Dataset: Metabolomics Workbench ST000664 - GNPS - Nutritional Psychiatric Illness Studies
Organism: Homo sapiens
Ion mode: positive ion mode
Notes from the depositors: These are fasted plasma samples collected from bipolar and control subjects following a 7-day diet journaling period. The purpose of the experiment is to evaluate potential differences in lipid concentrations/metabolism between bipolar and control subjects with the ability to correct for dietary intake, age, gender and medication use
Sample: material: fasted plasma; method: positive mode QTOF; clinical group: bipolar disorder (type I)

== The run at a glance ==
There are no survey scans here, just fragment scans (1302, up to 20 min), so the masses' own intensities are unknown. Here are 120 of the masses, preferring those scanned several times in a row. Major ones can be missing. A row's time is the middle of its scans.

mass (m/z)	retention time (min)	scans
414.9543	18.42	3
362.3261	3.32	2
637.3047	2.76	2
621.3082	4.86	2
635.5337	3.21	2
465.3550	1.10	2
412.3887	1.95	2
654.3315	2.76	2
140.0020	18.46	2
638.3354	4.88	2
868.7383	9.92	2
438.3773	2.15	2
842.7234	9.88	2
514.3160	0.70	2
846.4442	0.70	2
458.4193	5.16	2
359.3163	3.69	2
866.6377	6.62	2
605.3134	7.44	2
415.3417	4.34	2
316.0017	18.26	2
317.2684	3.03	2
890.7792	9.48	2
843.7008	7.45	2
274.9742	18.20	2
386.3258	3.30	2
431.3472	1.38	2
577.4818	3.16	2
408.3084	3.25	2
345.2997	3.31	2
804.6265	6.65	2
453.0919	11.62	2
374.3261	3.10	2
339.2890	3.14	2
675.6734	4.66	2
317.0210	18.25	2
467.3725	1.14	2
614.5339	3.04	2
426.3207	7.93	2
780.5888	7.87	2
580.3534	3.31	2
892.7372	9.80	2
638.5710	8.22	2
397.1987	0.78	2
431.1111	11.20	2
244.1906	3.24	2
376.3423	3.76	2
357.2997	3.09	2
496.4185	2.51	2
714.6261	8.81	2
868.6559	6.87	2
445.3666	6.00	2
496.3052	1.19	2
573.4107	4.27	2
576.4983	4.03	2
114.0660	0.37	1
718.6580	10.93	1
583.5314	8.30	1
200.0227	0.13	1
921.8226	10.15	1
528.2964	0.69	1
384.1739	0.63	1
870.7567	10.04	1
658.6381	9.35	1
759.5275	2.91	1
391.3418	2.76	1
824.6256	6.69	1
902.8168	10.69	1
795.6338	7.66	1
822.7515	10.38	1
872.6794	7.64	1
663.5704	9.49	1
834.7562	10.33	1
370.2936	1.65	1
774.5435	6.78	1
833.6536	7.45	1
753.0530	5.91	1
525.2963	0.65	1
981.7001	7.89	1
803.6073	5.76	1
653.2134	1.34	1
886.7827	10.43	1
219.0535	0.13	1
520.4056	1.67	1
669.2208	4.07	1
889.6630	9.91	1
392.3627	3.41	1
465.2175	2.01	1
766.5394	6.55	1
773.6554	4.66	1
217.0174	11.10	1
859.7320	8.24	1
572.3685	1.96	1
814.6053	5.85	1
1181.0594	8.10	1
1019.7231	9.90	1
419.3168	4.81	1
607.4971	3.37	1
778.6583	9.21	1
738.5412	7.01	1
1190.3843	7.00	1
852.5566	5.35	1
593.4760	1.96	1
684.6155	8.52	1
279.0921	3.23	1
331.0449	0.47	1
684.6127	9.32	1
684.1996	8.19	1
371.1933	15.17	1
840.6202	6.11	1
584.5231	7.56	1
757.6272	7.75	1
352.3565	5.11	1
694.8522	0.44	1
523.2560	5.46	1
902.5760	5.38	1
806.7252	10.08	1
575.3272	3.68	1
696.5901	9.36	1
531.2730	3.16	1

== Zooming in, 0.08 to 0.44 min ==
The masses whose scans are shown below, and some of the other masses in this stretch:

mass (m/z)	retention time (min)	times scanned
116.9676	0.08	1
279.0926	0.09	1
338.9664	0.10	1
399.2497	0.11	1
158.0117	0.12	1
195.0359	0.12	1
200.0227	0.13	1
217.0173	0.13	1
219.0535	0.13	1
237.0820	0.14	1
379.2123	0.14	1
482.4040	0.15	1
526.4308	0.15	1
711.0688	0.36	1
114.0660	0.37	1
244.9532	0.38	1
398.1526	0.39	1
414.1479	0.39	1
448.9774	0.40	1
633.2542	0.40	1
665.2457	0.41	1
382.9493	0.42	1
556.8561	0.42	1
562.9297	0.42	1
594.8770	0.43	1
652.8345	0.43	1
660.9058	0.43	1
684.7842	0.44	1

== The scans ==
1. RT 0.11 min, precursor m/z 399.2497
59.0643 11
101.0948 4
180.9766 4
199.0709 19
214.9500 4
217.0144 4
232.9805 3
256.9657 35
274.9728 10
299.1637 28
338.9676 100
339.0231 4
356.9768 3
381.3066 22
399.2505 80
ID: Ion formula probably C18H40O7P+. Some main peaks are unassigned, so the spectrum may be mixed.

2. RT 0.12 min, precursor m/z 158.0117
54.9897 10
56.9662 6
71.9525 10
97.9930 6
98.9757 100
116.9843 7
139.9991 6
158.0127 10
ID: Likely inorganic or metal-containing ion.

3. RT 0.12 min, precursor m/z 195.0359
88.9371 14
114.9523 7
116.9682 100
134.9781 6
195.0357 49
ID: Likely inorganic or metal-containing ion.

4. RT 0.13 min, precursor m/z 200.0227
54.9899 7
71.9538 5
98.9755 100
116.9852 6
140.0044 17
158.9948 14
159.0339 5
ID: Probably not a sample metabolite as such: calcium adduct ion, CaC6H10NO4+.

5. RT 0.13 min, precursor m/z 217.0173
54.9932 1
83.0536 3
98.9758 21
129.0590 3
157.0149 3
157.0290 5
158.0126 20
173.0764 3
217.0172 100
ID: Probably not a sample metabolite as such: iron adduct ion, FeC10H11NO+.

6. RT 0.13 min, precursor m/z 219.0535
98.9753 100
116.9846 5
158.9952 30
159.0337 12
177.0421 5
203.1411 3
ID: Likely metal adduct ion.

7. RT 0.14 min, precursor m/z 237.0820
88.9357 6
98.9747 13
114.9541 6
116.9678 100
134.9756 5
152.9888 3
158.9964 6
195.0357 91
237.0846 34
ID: Likely inorganic or metal-containing ion.

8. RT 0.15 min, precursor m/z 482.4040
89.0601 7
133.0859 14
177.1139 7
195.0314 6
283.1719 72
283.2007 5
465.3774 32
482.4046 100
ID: Ion C25H56NO7+, likely [M+NH4]+ of C25H52O7; structure open.

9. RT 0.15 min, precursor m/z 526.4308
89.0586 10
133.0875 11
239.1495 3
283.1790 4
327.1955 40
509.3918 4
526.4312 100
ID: The ion is C27H60NO8+.

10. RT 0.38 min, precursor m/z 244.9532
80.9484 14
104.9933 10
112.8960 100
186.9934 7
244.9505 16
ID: Likely inorganic or metal-containing ion.

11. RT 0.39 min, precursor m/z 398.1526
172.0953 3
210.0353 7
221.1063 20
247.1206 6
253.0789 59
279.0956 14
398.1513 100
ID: [M+H]+ of C21H23N3O3S, probably O=C(O)COCCN1CCN(C2=Nc3ccccc3Sc3ccccc32)CC1.
Chance of each structure for C21H23N3O3S [M+H]+:
- O=C(O)COCCN1CCN(C2=Nc3ccccc3Sc3ccccc32)CC1 0.75
- none of these 0.25
Peak assignments:
- m/z 221.1063 C15H13N2+
- m/z 253.0789 C15H13N2S+
- m/z 279.0956 C17H15N2S+
- m/z 398.1513 precursor

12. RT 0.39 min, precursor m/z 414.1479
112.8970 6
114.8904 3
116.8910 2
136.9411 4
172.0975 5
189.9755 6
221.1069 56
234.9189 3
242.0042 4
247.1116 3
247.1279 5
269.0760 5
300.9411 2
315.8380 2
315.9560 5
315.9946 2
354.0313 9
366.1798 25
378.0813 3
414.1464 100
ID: Formula candidates: C21H24N3O4S+, score 0.28. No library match.

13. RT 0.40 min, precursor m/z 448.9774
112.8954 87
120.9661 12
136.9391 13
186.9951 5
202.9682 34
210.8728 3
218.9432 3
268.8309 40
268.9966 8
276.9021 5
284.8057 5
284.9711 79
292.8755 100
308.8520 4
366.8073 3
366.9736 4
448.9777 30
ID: Likely inorganic or metal-containing ion.

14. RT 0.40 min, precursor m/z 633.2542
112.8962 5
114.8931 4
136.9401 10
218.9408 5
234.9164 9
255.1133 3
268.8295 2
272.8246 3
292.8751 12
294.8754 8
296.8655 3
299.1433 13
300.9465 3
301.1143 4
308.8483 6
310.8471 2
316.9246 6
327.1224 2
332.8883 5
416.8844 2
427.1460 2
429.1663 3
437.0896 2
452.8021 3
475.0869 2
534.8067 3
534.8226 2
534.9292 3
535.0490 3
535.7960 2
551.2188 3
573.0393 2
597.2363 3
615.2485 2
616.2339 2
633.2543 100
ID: The ion is C33H37N4O9+. This scan alone may not settle the call.

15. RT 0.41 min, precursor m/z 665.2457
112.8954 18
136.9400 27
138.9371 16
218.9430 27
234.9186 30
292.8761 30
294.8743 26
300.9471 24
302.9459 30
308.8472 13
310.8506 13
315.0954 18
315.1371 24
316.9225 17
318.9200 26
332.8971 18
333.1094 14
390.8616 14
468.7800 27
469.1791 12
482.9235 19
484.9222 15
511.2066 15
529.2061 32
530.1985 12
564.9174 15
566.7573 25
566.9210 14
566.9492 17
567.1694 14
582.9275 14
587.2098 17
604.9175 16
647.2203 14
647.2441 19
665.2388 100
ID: Ion formula probably C30H42NaO15+. This scan alone may not settle the call. Some main peaks are unassigned, so the spectrum may be mixed.

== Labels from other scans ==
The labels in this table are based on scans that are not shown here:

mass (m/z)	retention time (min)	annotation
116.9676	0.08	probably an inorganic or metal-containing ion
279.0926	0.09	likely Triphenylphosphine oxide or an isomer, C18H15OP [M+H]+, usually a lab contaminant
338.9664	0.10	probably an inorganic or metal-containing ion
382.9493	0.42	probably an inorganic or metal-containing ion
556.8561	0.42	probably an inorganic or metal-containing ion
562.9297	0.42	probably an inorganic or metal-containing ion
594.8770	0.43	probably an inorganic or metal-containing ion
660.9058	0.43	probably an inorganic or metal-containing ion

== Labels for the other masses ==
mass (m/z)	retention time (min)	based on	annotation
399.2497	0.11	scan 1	tentatively C18H40O7P+ (the spectrum may be mixed)
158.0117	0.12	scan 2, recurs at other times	probably an inorganic or metal-containing ion (perhaps background, or a peak's tail)
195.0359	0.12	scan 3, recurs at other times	probably an inorganic or metal-containing ion (perhaps background, or a peak's tail)
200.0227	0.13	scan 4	probably a calcium adduct ion
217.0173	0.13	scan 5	probably an iron adduct ion
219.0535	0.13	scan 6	probably a metal adduct ion
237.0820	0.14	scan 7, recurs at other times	probably an inorganic or metal-containing ion (perhaps background, or a peak's tail)
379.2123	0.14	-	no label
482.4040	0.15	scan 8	probably C25H52O7 [M+NH4]+
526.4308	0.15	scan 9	probably C27H60NO8+
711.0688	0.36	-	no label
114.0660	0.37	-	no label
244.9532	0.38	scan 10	probably an inorganic or metal-containing ion
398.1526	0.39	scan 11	likely O=C(O)COCCN1CCN(C2=Nc3ccccc3Sc3ccccc32)CC1, C21H23N3O3S [M+H]+
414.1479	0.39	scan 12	no label
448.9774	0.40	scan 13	probably an inorganic or metal-containing ion
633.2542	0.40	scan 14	probably C33H37N4O9+
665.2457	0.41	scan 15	tentatively C30H42NaO15+ (the spectrum may be mixed)
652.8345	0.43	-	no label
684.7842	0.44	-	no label